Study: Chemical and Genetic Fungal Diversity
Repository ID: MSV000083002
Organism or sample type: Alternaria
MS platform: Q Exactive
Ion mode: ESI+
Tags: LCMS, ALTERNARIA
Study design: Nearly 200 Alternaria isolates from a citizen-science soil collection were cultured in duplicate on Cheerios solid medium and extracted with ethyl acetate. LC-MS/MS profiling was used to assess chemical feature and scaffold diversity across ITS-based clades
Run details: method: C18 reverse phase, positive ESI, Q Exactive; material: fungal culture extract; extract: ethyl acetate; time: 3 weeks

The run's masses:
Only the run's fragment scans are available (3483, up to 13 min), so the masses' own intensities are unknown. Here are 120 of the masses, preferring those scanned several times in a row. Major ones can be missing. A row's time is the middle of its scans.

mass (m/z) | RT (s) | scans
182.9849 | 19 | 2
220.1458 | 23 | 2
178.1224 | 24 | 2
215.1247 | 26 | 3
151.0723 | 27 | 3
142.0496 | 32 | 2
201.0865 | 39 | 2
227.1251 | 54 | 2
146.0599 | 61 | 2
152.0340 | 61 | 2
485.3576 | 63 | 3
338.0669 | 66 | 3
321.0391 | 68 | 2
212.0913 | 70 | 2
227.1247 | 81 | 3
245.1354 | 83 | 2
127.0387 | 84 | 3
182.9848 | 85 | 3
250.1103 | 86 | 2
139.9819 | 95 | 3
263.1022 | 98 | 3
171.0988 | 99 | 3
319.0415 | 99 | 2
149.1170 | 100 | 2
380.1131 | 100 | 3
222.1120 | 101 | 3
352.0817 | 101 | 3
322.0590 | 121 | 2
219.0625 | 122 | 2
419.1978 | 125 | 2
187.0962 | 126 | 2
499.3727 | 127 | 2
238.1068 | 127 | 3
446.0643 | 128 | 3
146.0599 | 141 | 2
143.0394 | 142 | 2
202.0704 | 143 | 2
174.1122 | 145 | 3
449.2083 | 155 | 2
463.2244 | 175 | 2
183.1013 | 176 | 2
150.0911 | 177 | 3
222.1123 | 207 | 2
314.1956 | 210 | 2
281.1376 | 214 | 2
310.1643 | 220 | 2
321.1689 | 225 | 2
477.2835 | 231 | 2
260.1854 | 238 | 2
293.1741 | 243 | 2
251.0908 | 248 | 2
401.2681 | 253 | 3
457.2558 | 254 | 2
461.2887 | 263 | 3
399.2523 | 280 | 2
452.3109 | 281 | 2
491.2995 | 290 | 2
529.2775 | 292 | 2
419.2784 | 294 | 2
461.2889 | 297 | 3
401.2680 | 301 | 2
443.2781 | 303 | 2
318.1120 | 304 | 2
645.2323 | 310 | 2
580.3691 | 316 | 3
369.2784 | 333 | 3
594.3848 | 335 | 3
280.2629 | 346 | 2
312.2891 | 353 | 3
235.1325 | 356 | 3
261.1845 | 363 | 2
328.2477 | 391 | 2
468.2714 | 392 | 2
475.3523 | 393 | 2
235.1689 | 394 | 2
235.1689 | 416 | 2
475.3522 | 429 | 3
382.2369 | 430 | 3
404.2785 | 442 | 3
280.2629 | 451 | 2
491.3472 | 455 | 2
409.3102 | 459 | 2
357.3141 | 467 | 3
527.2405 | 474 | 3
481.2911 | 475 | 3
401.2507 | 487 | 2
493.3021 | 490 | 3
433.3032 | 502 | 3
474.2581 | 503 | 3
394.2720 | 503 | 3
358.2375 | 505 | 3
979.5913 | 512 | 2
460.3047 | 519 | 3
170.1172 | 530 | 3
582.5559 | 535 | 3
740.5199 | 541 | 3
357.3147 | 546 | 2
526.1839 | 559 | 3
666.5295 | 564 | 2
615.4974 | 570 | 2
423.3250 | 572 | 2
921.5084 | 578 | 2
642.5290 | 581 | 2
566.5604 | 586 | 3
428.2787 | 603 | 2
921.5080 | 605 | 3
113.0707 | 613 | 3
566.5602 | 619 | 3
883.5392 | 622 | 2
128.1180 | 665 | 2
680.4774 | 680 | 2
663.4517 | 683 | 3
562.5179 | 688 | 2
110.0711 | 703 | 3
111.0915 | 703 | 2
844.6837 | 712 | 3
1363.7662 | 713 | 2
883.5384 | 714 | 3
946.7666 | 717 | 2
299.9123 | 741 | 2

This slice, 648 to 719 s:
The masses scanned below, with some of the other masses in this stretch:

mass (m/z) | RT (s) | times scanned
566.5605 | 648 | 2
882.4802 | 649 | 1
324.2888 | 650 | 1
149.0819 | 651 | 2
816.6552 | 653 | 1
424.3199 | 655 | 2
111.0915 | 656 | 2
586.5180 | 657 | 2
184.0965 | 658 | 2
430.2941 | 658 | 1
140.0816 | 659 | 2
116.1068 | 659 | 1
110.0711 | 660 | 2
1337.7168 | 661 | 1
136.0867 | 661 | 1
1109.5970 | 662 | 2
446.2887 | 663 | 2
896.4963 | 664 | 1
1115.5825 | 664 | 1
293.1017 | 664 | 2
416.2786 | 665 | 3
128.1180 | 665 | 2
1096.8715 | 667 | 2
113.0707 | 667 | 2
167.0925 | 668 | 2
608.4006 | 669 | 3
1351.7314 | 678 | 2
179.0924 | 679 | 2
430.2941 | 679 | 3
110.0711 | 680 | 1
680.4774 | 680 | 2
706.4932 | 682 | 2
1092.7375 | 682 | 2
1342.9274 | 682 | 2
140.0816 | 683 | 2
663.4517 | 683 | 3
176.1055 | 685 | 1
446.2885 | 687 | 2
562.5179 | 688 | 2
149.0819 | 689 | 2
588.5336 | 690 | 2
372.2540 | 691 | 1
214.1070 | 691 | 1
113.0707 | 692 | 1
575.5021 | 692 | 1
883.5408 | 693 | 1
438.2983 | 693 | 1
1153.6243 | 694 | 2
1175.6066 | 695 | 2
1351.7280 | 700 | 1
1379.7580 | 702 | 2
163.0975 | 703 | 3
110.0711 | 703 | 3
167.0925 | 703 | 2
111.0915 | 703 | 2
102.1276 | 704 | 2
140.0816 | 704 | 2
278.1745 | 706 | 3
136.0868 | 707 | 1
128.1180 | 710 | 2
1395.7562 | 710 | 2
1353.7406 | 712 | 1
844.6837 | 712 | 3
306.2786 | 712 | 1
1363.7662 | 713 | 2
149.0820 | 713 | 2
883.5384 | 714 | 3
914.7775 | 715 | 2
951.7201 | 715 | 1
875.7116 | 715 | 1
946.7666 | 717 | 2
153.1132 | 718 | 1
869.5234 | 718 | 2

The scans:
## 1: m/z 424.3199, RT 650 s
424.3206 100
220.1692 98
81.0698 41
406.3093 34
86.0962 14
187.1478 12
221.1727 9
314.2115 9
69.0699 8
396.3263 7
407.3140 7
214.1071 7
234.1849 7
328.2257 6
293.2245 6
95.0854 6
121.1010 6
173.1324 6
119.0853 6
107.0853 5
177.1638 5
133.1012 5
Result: Ion formula C28H42NO2+; adduct and structure open. Estimated probability 0.93.
Assigned peaks: 69.0699 C5H9+; 81.0698 C6H9+; 86.0962 C5H12N+; 95.0854 C7H11+; 107.0853 C8H11+; 119.0853 C9H11+; 133.1012 C10H13+; 173.1324 C13H17+; 177.1638 C13H21+; 187.1478 C14H19+; 220.1692 C14H22NO+; 234.1849 C15H24NO+; 314.2115 C20H28NO2+; 328.2257 C21H30NO2+ loss of C7H12; 396.3263 C27H42NO+ loss of CO; 406.3093 C28H40NO+ loss of H2O; 424.3206 precursor

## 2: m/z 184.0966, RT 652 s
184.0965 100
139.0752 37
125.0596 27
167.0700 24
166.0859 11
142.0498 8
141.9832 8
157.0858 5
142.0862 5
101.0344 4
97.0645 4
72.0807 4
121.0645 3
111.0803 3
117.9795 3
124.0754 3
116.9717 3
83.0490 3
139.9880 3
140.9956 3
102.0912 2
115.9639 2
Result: Ion formula C9H14NO3+; adduct and structure open. Estimated probability 0.99.
Assigned peaks: 72.0807 C4H10N+; 83.0490 C5H7O+; 97.0645 C6H9O+ loss of C3H5NO2; 102.0912 C5H12NO+ loss of C4H2O2; 111.0803 C7H11O+ loss of C2H3NO2; 121.0645 C8H9O+ loss of CH5NO2; 124.0754 C7H10NO+ loss of C2H4O2; 125.0596 C7H9O2+ loss of C2H5NO; 139.0752 C8H11O2+ loss of CH3NO; 142.0498 C6H8NO3+ loss of C3H6; 142.0862 C7H12NO2+ loss of C2H2O; 157.0858 C8H13O3+ loss of HCN; 166.0859 C9H12NO2+ loss of H2O; 167.0700 C9H11O3+ loss of NH3; 184.0965 precursor
Structure candidates for C9H13NO3 [M+H]+, most likely first: 3-Aipta, CC(=O)C1=C(O)C(C(C)C)NC1=O, p=0.10; other, p=0.90

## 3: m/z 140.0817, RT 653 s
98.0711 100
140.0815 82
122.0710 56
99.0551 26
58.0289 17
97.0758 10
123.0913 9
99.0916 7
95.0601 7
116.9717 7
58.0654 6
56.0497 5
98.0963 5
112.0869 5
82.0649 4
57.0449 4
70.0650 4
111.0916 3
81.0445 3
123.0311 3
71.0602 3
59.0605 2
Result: Ion formula C6H10N3O+; adduct and structure open. Estimated probability 0.99.
Assigned peaks: 56.0497 C3H6N+ loss of C3H4N2O; 57.0449 C2H5N2+ loss of C4H5NO; 58.0289 C2H4NO+ loss of C4H6N2; 58.0654 C3H8N+ loss of C3H2N2O; 82.0649 C5H8N+ loss of CH2N2O; 95.0601 C5H7N2+ loss of CH3NO; 97.0758 C5H9N2+ loss of HNCO; 98.0711 C4H8N3+ loss of C2H2O; 99.0551 C4H7N2O+ loss of C2H3N; 112.0869 C5H10N3+ loss of CO; 122.0710 C6H8N3+ loss of H2O; 140.0815 precursor

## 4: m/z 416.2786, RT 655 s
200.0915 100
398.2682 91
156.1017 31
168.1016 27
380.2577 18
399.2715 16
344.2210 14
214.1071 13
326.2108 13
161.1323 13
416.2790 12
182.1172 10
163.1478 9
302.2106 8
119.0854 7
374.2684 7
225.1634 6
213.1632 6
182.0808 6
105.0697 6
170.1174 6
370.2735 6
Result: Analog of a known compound (CCC(C)c1c(O)c(C(=O)C2C3C(C)CC(C)CC3C=CC2C2(C)OC2C)c(O)n1C); mass difference -14.0157, -CH2. (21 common, 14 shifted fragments) Likely C25H37NO4, observed as [M+H]+. Most simply one CH2 fewer (demethylated form or lower homolog), position undetermined. Treat the relationship as a lead only.
Assigned peaks: 105.0697 C8H9+; 119.0854 C9H11+; 156.1017 C8H14NO2+; 161.1323 C12H17+; 163.1478 C12H19+; 168.1016 C9H14NO2+; 170.1174 C9H16NO2+; 182.0808 C9H12NO3+; 182.1172 C10H16NO2+; 200.0915 C9H14NO4+; 213.1632 C16H21+; 214.1071 C10H16NO4+; 225.1634 C17H21+; 302.2106 C19H28NO2+; 326.2108 C21H28NO2+ loss of C4H10O2; 344.2210 C21H30NO3+ loss of C4H8O; 370.2735 C24H36NO2+ loss of CH2O2; 374.2684 C23H36NO3+ loss of C2H2O; 380.2577 C25H34NO2+ loss of 2 H2O; 398.2682 C25H36NO3+ loss of H2O; 416.2790 precursor

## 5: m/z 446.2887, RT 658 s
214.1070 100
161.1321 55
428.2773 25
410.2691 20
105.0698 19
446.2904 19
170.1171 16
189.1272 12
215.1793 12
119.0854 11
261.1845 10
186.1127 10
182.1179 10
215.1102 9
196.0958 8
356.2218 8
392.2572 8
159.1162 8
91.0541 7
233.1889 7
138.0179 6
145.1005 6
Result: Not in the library, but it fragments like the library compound (CCC(C)c1c(O)c(C(=O)C2C3C(C)CC(C)CC3C=CC2C2(C)OC2C)c(O)n1C) offset by +15.9949 = +O. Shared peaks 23, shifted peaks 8. That gives C26H39NO5 ([M+H]+). The link is tentative.
Assigned peaks: 91.0541 C7H7+; 105.0698 C8H9+; 119.0854 C9H11+; 145.1005 C11H13+; 159.1162 C12H15+; 161.1321 C12H17+; 170.1171 C9H16NO2+; 182.1179 C10H16NO2+; 186.1127 C9H16NO3+; 189.1272 C13H17O+; 196.0958 C10H14NO3+; 214.1070 C10H16NO4+; 215.1793 C16H23+; 233.1889 C16H25O+; 261.1845 C17H25O2+; 356.2218 C22H30NO3+ loss of C4H10O2; 410.2691 C26H36NO3+ loss of 2 H2O; 428.2773 C26H38NO4+ loss of H2O; 446.2904 precursor

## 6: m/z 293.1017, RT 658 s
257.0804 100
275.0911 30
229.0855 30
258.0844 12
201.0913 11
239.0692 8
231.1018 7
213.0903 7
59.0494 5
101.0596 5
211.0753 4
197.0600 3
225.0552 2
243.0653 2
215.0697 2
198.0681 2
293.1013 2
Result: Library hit: Altenuene; C15H16O6; [M+H]+; COc1cc(O)c2c(c1)C1=CC(O)C(O)CC1(C)OC2=O. Class: Organoheterocyclic compounds / Benzopyrans.
Assigned peaks: 197.0600 C13H9O2+; 201.0913 C13H13O2+ loss of C2H4O4; 211.0753 C14H11O2+; 213.0903 C14H13O2+ loss of CH4O4; 215.0697 C13H11O3+ loss of C2H6O3; 225.0552 C14H9O3+; 229.0855 C14H13O3+ loss of CH2O2 + H2O; 231.1018 C14H15O3+ loss of CH2O3; 239.0692 C15H11O3+ loss of 3 H2O; 257.0804 C15H13O4+ loss of 2 H2O; 275.0911 C15H15O5+ loss of H2O; 293.1013 precursor

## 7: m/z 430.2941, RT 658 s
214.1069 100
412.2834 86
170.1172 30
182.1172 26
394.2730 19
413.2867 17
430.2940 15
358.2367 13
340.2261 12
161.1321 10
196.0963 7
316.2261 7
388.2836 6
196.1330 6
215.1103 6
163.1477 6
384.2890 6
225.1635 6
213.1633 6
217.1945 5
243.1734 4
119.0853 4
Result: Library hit: C1C(C)CC(C)C2C1C=CC(C1(C)OC1C)C2C(=O)c1c(O)c(C(C)CC)n(C)c1O; C26H39NO4; [M+H]+.
Assigned peaks: 119.0853 C9H11+; 161.1321 C12H17+; 163.1477 C12H19+; 170.1172 C9H16NO2+; 182.1172 C10H16NO2+; 196.0963 C10H14NO3+; 196.1330 C11H18NO2+; 213.1633 C16H21+; 214.1069 C10H16NO4+; 217.1945 C16H25+; 225.1635 C17H21+; 243.1734 C17H23O+; 316.2261 C20H30NO2+; 340.2261 C22H30NO2+ loss of C4H10O2; 358.2367 C22H32NO3+ loss of C4H8O; 384.2890 C25H38NO2+ loss of CH2O2; 388.2836 C24H38NO3+ loss of C2H2O; 394.2730 C26H36NO2+ loss of 2 H2O; 412.2834 C26H38NO3+ loss of H2O; 430.2940 precursor

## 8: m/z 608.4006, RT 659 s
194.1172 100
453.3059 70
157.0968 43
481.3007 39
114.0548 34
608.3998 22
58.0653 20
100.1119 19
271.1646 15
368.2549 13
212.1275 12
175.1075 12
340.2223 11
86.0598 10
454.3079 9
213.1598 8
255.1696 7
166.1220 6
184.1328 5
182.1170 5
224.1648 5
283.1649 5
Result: C31H54N5O7+; most likely C31H53N5O7 as [M+H]+. No structure assigned. Estimated probability 1.00. Class: Peptidomimetics.
Assigned peaks: 58.0653 C3H8N+; 86.0598 C4H8NO+; 100.1119 C6H14N+; 114.0548 C5H8NO2+; 157.0968 C7H13N2O2+; 166.1220 C10H16NO+; 175.1075 C7H15N2O3+; 182.1170 C10H16NO2+; 184.1328 C10H18NO2+; 194.1172 C11H16NO2+; 212.1275 C11H18NO3+; 213.1598 C11H21N2O2+; 224.1648 C13H22NO2+; 255.1696 C13H23N2O3+; 271.1646 C13H23N2O4+; 283.1649 C14H23N2O4+; 340.2223 C17H30N3O4+; 453.3059 C23H41N4O5+; 481.3007 C24H41N4O6+; 608.3998 precursor
Structure candidates for C31H53N5O7 [M+H]+, most likely first: CCC(C)C1NC(=O)C2CCCN2C(=O)C(C(C)CC)OC(=O)CCNC(=O)C(C)N(C)C(=O)C(C(C)CC)N(C)C1=O, p=0.07; CCC(C)C1N=C(O)C2CCCN2C(=O)C(CC(C)C)OC(=O)CCN=C(O)C(C)N(C)C(=O)C(C(C)CC)N(C)C1=O, p=0.06; other, p=0.87

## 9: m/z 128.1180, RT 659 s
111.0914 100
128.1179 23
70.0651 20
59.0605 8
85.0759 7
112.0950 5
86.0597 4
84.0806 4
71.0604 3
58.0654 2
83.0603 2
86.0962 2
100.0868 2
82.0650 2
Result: Ion formula C6H14N3+; adduct and structure open. Estimated probability 1.00.
Assigned peaks: 59.0605 C2H7N2+ loss of C4H7N; 70.0651 C4H8N+ loss of C2H6N2; 85.0759 C4H9N2+ loss of C2H5N; 111.0914 C6H11N2+ loss of NH3; 128.1179 precursor
Structure candidates for C6H13N3 [M+H]+, most likely first: (2-methyl-1,4,5,6-tetrahydropyrimidin-6-yl)methanamine, CC1=NCCC(CN)N1, p=0.12; 3-(3-aminopropylamino)propanenitrile, N#CCCNCCCN, p=0.06; other, p=0.82

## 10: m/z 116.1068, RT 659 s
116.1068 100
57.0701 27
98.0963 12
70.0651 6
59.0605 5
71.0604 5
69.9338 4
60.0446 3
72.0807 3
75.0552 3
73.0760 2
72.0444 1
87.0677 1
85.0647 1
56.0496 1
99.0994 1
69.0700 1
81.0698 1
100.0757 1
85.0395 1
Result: Ion formula C6H14NO+; adduct and structure open. Estimated probability 1.00.
Assigned peaks: 57.0701 C4H9+ loss of C2H5NO; 60.0446 C2H6NO+ loss of C4H8; 70.0651 C4H8N+ loss of C2H6O; 72.0807 C4H10N+ loss of C2H4O; 98.0963 C6H12N+ loss of H2O; 116.1068 precursor

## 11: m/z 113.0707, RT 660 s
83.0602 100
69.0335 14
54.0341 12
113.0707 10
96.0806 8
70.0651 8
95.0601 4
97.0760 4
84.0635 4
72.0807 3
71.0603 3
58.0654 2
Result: Ion formula C5H9N2O+; adduct and structure open. Estimated probability 1.00.
Assigned peaks: 54.0341 C3H4N+ loss of C2H5NO; 69.0335 C4H5O+ loss of CH4N2; 70.0651 C4H8N+ loss of HNCO; 83.0602 C4H7N2+ loss of CH2O; 95.0601 C5H7N2+ loss of H2O; 113.0707 precursor

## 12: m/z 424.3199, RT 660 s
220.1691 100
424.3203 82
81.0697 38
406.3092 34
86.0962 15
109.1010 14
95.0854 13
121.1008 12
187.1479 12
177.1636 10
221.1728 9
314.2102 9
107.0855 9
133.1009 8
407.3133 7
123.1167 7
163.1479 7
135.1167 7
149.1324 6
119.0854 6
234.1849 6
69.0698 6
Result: Ion formula C28H42NO2+; adduct and structure open. Estimated probability 0.93.
Assigned peaks: 69.0698 C5H9+; 81.0697 C6H9+; 86.0962 C5H12N+; 95.0854 C7H11+; 107.0855 C8H11+; 109.1010 C8H13+; 119.0854 C9H11+; 123.1167 C9H15+; 133.1009 C10H13+; 135.1167 C10H15+; 149.1324 C11H17+; 163.1479 C12H19+; 177.1636 C13H21+; 187.1479 C14H19+; 220.1691 C14H22NO+; 234.1849 C15H24NO+; 314.2102 C20H28NO2+; 406.3092 C28H40NO+ loss of H2O; 424.3203 precursor

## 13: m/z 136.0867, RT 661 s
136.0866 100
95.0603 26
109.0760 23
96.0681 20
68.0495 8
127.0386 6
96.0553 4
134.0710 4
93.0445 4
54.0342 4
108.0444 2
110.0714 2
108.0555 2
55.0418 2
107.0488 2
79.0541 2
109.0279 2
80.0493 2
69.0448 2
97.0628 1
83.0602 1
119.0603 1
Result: Ion formula C7H10N3+; adduct and structure open. Estimated probability 0.94.
Assigned peaks: 54.0342 C3H4N+ loss of C4H6N2; 68.0495 C4H6N+ loss of C3H4N2; 69.0448 C3H5N2+ loss of C4H5N; 79.0541 C6H7+ loss of CH3N3; 80.0493 C5H6N+ loss of C2H4N2; 83.0602 C4H7N2+ loss of C3H3N; 93.0445 C5H5N2+ loss of C2H5N; 95.0603 C5H7N2+ loss of C2H3N; 96.0553 C4H6N3+ loss of C3H4; 108.0555 C5H6N3+ loss of C2H4; 109.0760 C6H9N2+ loss of HCN; 110.0714 C5H8N3+ loss of C2H2; 119.0603 C7H7N2+ loss of NH3; 136.0866 precursor

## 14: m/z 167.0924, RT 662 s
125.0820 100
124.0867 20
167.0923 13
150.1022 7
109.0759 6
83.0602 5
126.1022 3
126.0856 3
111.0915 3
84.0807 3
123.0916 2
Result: Ion formula C7H11N4O+; adduct and structure open. Estimated probability 0.98. Class: Organonitrogen compounds.
Assigned peaks: 83.0602 C4H7N2+ loss of C3H4N2O; 109.0759 C6H9N2+ loss of CH2N2O; 124.0867 C6H10N3+ loss of HNCO; 125.0820 C5H9N4+ loss of C2H2O; 167.0923 precursor

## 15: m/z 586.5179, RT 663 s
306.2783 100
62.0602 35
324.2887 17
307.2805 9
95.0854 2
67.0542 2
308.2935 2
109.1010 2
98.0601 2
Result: C38H68NO3+; most likely C38H67NO3 as [M+H]+. No structure assigned. Estimated probability 0.92. Class: Fatty Acyls.
Assigned peaks: 62.0602 C2H8NO+; 306.2783 C20H36NO+; 324.2887 C20H38NO2+
Structure candidates for C38H67NO3 [M+H]+, most likely first: CCCCCC=CCC=CCCCCCCCC(=O)NCCOC(=O)CCCCCCCC=CCC=CCCCCC (in silico), p=0.17; CCCCCC=CCC=CCCCCCCCC(=O)N(CCO)C(=O)CCCCCCCC=CCC=CCCCCC, p=0.14; other, p=0.69

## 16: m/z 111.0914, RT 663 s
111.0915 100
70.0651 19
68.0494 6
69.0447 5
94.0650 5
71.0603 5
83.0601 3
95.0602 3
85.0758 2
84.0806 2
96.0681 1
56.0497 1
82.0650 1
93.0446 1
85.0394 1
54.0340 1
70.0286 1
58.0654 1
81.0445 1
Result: Ion formula C6H11N2+; adduct and structure open. Estimated probability 1.00.
Assigned peaks: 56.0497 C3H6N+ loss of C3H5N; 68.0494 C4H6N+ loss of C2H5N; 69.0447 C3H5N2+ loss of C3H6; 70.0651 C4H8N+ loss of C2H3N; 71.0603 C3H7N2+ loss of C3H4; 82.0650 C5H8N+ loss of CH3N; 83.0601 C4H7N2+ loss of C2H4; 84.0806 C5H10N+ loss of HCN; 85.0758 C4H9N2+ loss of C2H2; 94.0650 C6H8N+ loss of NH3; 95.0602 C5H7N2+ loss of CH4; 111.0915 precursor

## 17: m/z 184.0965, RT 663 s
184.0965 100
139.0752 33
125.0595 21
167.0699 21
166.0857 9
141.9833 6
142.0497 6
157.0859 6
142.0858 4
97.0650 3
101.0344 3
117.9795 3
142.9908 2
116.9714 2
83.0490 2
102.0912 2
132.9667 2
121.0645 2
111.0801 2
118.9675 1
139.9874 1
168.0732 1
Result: Ion formula C9H14NO3+; adduct and structure open. Estimated probability 0.99.
Assigned peaks: 83.0490 C5H7O+; 97.0650 C6H9O+ loss of C3H5NO2; 102.0912 C5H12NO+ loss of C4H2O2; 111.0801 C7H11O+ loss of C2H3NO2; 121.0645 C8H9O+ loss of CH5NO2; 125.0595 C7H9O2+ loss of C2H5NO; 139.0752 C8H11O2+ loss of CH3NO; 142.0497 C6H8NO3+ loss of C3H6; 142.0858 C7H12NO2+ loss of C2H2O; 157.0859 C8H13O3+ loss of HCN; 166.0857 C9H12NO2+ loss of H2O; 167.0699 C9H11O3+ loss of NH3; 184.0965 precursor
Structure candidates for C9H13NO3 [M+H]+, most likely first: 3-Aipta, CC(=O)C1=C(O)C(C(C)C)NC1=O, p=0.10; other, p=0.90

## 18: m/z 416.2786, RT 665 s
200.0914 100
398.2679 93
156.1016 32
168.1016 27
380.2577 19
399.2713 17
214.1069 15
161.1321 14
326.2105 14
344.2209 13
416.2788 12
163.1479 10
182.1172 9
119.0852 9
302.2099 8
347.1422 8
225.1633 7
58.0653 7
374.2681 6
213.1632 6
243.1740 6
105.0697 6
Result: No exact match. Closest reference: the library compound, CCC(C)c1c(O)c(C(=O)C2C3C(C)CC(C)CC3C=CC2C2(C)OC2C)c(O)n1C ([M+H]+ 430.2952), shifted by -14.0157 (-CH2). (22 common, 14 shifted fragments) Formula C25H37NO4, [M+H]+. Likely change: one CH2 fewer (demethylated form or lower homolog). The link is tentative.
Assigned peaks: 105.0697 C8H9+; 119.0852 C9H11+; 156.1016 C8H14NO2+; 161.1321 C12H17+; 163.1479 C12H19+; 168.1016 C9H14NO2+; 182.1172 C10H16NO2+; 200.0914 C9H14NO4+; 213.1632 C16H21+; 214.1069 C10H16NO4+; 225.1633 C17H21+; 243.1740 C17H23O+; 302.2099 C19H28NO2+; 326.2105 C21H28NO2+ loss of C4H10O2; 344.2209 C21H30NO3+ loss of C4H8O; 374.2681 C23H36NO3+ loss of C2H2O; 380.2577 C25H34NO2+ loss of 2 H2O; 398.2679 C25H36NO3+ loss of H2O; 416.2788 precursor

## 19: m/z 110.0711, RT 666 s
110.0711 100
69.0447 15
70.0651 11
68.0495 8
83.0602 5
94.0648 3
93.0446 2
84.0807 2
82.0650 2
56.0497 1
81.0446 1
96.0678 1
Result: Ion formula C5H8N3+; adduct and structure open. Estimated probability 1.00.
Assigned peaks: 56.0497 C3H6N+ loss of C2H2N2; 68.0495 C4H6N+ loss of CH2N2; 69.0447 C3H5N2+ loss of C2H3N; 70.0651 C4H8N+ loss of CN2; 81.0446 C4H5N2+ loss of CH3N; 83.0602 C4H7N2+ loss of HCN; 93.0446 C5H5N2+ loss of NH3; 110.0711 precursor

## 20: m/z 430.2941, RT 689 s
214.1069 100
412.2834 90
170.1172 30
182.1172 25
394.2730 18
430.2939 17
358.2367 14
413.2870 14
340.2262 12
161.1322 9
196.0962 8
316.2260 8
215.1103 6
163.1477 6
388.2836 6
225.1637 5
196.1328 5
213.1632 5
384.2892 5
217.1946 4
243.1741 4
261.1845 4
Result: C26H39NO4, [M+H]+, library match (level 2). SMILES CCC(C)c1c(O)c(C(=O)C2C3C(C)CC(C)CC3C=CC2C2(C)OC2C)c(O)n1C.
Assigned peaks: 161.1322 C12H17+; 163.1477 C12H19+; 170.1172 C9H16NO2+; 182.1172 C10H16NO2+; 196.0962 C10H14NO3+; 196.1328 C11H18NO2+; 213.1632 C16H21+; 214.1069 C10H16NO4+; 217.1946 C16H25+; 225.1637 C17H21+; 243.1741 C17H23O+; 261.1845 C17H25O2+; 316.2260 C20H30NO2+; 340.2262 C22H30NO2+ loss of C4H10O2; 358.2367 C22H32NO3+ loss of C4H8O; 384.2892 C25H38NO2+ loss of CH2O2; 388.2836 C24H38NO3+ loss of C2H2O; 394.2730 C26H36NO2+ loss of 2 H2O; 412.2834 C26H38NO3+ loss of H2O; 430.2939 precursor

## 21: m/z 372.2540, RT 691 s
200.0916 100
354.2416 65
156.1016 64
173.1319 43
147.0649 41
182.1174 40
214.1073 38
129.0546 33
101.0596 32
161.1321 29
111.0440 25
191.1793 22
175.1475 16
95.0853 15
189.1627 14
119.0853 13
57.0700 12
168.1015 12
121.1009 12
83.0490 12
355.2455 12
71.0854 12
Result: Small ions: 173.1319 C13H17+, 161.1321 C12H17+, 156.1016 C8H14NO2+, 147.0649 C6H11O4+, 129.0546 C6H9O3+, 119.0853 C9H11+, 111.0440 C6H7O2+, 101.0596 C5H9O2+, 95.0853 C7H11+, 83.0490 C5H7O+, 71.0854 C5H11+, 57.0700 C4H9+. Formula: undetermined. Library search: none.

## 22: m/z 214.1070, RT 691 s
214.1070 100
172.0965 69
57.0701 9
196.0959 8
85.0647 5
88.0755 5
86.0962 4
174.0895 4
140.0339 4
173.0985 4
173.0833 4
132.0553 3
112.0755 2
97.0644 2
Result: Ion formula C10H16NO4+; adduct and structure open. Estimated probability 1.00.
Assigned peaks: 57.0701 C4H9+; 85.0647 C5H9O+; 86.0962 C5H12N+; 88.0755 C4H10NO+; 140.0339 C6H6NO3+ loss of C4H10O; 172.0965 C8H14NO3+ loss of C2H2O; 196.0959 C10H14NO3+ loss of H2O; 214.1070 precursor

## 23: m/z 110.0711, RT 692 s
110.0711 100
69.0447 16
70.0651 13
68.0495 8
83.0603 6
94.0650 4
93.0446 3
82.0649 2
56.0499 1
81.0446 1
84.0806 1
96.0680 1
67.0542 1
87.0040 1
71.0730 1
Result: Ion formula C5H8N3+; adduct and structure open. Estimated probability 1.00.
Assigned peaks: 56.0499 C3H6N+ loss of C2H2N2; 68.0495 C4H6N+ loss of CH2N2; 69.0447 C3H5N2+ loss of C2H3N; 70.0651 C4H8N+ loss of CN2; 81.0446 C4H5N2+ loss of CH3N; 83.0603 C4H7N2+ loss of HCN; 93.0446 C5H5N2+ loss of NH3; 110.0711 precursor

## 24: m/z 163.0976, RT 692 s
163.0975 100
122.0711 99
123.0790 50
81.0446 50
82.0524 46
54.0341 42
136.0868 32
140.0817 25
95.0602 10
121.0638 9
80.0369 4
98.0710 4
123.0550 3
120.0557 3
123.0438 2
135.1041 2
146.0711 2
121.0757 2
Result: Ion formula C8H11N4+; adduct and structure open. Estimated probability 1.00.
Assigned peaks: 54.0341 C3H4N+; 81.0446 C4H5N2+ loss of C4H6N2; 95.0602 C5H7N2+ loss of C3H4N2; 122.0711 C6H8N3+ loss of C2H3N; 123.0790 C6H9N3+•; 136.0868 C7H10N3+ loss of HCN; 163.0975 precursor

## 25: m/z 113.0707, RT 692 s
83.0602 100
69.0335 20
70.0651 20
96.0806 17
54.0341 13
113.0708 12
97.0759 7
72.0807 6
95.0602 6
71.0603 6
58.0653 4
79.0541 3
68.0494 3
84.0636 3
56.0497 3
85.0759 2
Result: C5H9N2O+; most likely C5H8N2O as [M+H]+. No structure assigned. Estimated probability 0.92.
Assigned peaks: 54.0341 C3H4N+ loss of C2H5NO; 58.0653 C3H8N+ loss of C2HNO; 69.0335 C4H5O+ loss of CH4N2; 70.0651 C4H8N+ loss of HNCO; 71.0603 C3H7N2+ loss of C2H2O; 83.0602 C4H7N2+ loss of CH2O; 95.0602 C5H7N2+ loss of H2O; 113.0708 precursor
Structure candidates for C5H8N2O [M+H]+, most likely first: 2H-pyrimidin-1-ylmethanol, OCN1C=CC=NC1, p=0.28; other, p=0.72

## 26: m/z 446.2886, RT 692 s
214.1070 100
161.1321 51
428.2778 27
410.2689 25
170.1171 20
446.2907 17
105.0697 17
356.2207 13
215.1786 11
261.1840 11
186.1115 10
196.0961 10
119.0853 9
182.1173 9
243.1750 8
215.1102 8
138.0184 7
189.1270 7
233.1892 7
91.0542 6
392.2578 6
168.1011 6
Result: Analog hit: a known compound | CCC(C)c1c(O)c(C(=O)C2C3C(C)CC(C)CC3C=CC2C2(C)OC2C)c(O)n1C | [M+H]+ | delta +15.9949 | +O. (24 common, 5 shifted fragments) That gives C26H39NO5 ([M+H]+). The formula is firmer than the structure.
Assigned peaks: 91.0542 C7H7+; 105.0697 C8H9+; 119.0853 C9H11+; 161.1321 C12H17+; 168.1011 C9H14NO2+; 170.1171 C9H16NO2+; 182.1173 C10H16NO2+; 186.1115 C9H16NO3+; 189.1270 C13H17O+; 196.0961 C10H14NO3+; 214.1070 C10H16NO4+; 215.1786 C16H23+; 233.1892 C16H25O+; 261.1840 C17H25O2+; 356.2207 C22H30NO3+ loss of C4H10O2; 410.2689 C26H36NO3+ loss of 2 H2O; 428.2778 C26H38NO4+ loss of H2O; 446.2907 precursor

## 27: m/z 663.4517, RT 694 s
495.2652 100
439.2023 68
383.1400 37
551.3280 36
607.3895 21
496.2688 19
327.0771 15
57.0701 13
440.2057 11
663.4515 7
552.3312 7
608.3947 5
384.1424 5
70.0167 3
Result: [M+H]+ of Tris(2,4-di-tert-butylphenyl)phosphate (C42H63O4P); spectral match. CC(C)(C)c1ccc(OP(=O)(Oc2ccc(C(C)(C)C)cc2C(C)(C)C)Oc2ccc(C(C)(C)C)cc2C(C)(C)C)c(C(C)(C)C)c1. Class: Organic acids and derivatives > Organic phosphoric acids and derivatives.
Assigned peaks: 327.0771 C18H16O4P+; 383.1400 C22H24O4P+; 439.2023 C26H32O4P+; 495.2652 C30H40O4P+; 551.3280 C34H48O4P+; 607.3895 C38H56O4P+ loss of C4H8; 663.4515 precursor

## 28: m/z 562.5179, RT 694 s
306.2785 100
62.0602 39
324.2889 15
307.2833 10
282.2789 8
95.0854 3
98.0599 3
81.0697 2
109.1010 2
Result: C36H68NO3+; most likely C36H67NO3 as [M+H]+. No structure assigned. Estimated probability 0.78. Class: Fatty Acyls.
Assigned peaks: 62.0602 C2H8NO+; 282.2789 C18H36NO+; 306.2785 C20H36NO+; 324.2889 C20H38NO2+
Structure candidates for C36H67NO3 [M+H]+, most likely first: CCCCCC=CCC=CCCCCCCCC(=O)NCCOC(=O)CCCCCCCCCCCCCCC (in silico), p=0.15; N-hexadecanoyl-N-(2-hydroxyethyl)octadeca-9,12-dienamide, CCCCCC=CCC=CCCCCCCCC(=O)N(CCO)C(=O)CCCCCCCCCCCCCCC, p=0.07; 2-(hexadecanoylamino)ethyl (9Z,12Z)-octadeca-9,12-dienoate, CCCCCC=CCC=CCCCCCCCC(=O)OCCNC(=O)CCCCCCCCCCCCCCC, p=0.06; other, p=0.72

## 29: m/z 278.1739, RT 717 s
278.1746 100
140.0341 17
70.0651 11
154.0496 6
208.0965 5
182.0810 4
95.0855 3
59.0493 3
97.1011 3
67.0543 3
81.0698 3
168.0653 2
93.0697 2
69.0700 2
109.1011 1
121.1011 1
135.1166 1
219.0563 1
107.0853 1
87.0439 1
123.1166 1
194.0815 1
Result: C16H24NO3+; most likely C16H23NO3 as [M+H]+. No structure assigned. Estimated probability 0.88.
Assigned peaks: 59.0493 C3H7O+; 67.0543 C5H7+; 69.0700 C5H9+; 70.0651 C4H8N+; 81.0698 C6H9+; 87.0439 C4H7O2+; 93.0697 C7H9+; 95.0855 C7H11+; 97.1011 C7H13+; 107.0853 C8H11+; 109.1011 C8H13+; 123.1166 C9H15+; 135.1166 C10H15+; 140.0341 C6H6NO3+; 154.0496 C7H8NO3+; 168.0653 C8H10NO3+; 182.0810 C9H12NO3+ loss of C7H12; 194.0815 C10H12NO3+ loss of C6H12; 208.0965 C11H14NO3+ loss of C5H10; 278.1746 precursor
Structure candidates for C16H23NO3 [M+H]+, most likely first: Cordypyridone B, C=CC1(C)CC(C)CC(C)C1c1c(O)ccn(O)c1=O, p=0.33; CC1CC(C)C2c3c(ccn(O)c3=O)OC(C)C2(C)C1, p=0.16; C=CCC1CC(C)CC(C)C1c1c(O)ccn(O)c1=O, p=0.12; Hypocrellutin A, CC1CC(C)C2c3c(ccn(O)c3=O)OC(C)(C1)C2C, p=0.10; other, p=0.29

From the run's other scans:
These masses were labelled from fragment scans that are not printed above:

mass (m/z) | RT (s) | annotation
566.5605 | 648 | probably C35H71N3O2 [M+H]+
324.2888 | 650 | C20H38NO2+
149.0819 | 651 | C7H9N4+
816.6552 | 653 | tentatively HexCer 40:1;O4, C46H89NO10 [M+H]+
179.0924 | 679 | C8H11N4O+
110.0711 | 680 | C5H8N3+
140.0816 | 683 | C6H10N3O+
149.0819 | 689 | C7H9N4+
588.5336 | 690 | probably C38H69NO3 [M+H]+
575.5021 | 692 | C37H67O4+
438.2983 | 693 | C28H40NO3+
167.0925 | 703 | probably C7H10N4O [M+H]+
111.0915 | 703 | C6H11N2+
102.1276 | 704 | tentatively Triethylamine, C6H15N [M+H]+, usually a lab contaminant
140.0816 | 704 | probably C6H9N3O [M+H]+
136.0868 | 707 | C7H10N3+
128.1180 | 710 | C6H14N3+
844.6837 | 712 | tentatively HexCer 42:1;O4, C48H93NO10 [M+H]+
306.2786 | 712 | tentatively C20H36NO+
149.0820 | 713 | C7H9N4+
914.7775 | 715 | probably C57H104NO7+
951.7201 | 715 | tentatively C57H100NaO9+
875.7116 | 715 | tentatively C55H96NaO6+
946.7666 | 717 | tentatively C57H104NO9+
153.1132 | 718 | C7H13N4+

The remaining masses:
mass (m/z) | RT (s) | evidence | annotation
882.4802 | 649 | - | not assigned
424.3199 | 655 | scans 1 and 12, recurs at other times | C28H42NO2+ (perhaps background, or a peak's tail)
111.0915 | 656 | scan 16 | C6H11N2+
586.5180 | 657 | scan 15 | probably C38H67NO3 [M+H]+
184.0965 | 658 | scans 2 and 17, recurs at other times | C9H14NO3+ (perhaps background, or a peak's tail)
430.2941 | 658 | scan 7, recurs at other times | putatively CCC(C)c1c(O)c(C(=O)C2C3C(C)CC(C)CC3C=CC2C2(C)OC2C)c(O)n1C, C26H39NO4 [M+H]+ (perhaps background, or a peak's tail)
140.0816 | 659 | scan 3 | C6H10N3O+
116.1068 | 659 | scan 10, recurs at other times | C6H14NO+ (perhaps background, or a peak's tail)
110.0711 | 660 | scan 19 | C5H8N3+
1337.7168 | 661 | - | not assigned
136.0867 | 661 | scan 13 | C7H10N3+
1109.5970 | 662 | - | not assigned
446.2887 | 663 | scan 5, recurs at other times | probably C26H39NO5 [M+H]+ (perhaps background, or a peak's tail)
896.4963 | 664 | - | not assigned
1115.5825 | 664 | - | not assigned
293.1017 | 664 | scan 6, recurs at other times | putatively Altenuene, C15H16O6 [M+H]+ (perhaps background, or a peak's tail)
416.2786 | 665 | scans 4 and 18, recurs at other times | probably C25H37NO4 [M+H]+ (perhaps background, or a peak's tail)
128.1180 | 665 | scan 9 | C6H14N3+
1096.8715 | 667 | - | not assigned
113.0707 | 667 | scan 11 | C5H9N2O+
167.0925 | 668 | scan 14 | C7H11N4O+
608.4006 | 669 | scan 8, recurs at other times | probably C31H53N5O7 [M+H]+ (perhaps background, or a peak's tail)
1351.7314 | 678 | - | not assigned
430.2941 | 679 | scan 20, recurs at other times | putatively CCC(C)c1c(O)c(C(=O)C2C3C(C)CC(C)CC3C=CC2C2(C)OC2C)c(O)n1C, C26H39NO4 [M+H]+ (perhaps background, or a peak's tail)
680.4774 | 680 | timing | probably [M+NH4]+ of the molecule that gives 663.4517 (putatively Tris(2,4-di-tert-butylphenyl)phosphate), usually a lab contaminant
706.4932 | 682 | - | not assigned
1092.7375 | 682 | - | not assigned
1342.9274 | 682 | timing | probably [2M+NH4]+ of the molecule that gives 663.4517 (putatively Tris(2,4-di-tert-butylphenyl)phosphate), usually a lab contaminant
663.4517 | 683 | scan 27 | putatively Tris(2,4-di-tert-butylphenyl)phosphate, C42H63O4P [M+H]+, usually a lab contaminant
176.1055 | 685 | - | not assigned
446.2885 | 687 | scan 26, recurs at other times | probably C26H39NO5 [M+H]+ (perhaps background, or a peak's tail)
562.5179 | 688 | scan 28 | probably C36H67NO3 [M+H]+
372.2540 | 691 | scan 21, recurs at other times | not assigned (perhaps background, or a peak's tail)
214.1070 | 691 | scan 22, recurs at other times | C10H16NO4+ (perhaps background, or a peak's tail)
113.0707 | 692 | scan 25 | probably C5H8N2O [M+H]+
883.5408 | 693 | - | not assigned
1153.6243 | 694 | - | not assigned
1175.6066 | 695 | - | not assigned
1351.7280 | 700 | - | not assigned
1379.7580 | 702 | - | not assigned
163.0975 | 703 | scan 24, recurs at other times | C8H11N4+ (perhaps background, or a peak's tail)
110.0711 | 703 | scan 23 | C5H8N3+
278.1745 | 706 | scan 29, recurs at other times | probably C16H23NO3 [M+H]+ (perhaps background, or a peak's tail)
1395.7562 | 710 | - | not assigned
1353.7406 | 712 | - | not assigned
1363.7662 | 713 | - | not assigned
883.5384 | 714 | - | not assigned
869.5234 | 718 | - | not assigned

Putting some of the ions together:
- At 683 s, 3 masses probably come from one molecule, putatively Tris(2,4-di-tert-butylphenyl)phosphate (C42H63O4P), usually a lab contaminant: 663.4517 [M+H]+, 680.4774 [M+NH4]+ and 1342.9274 [2M+NH4]+.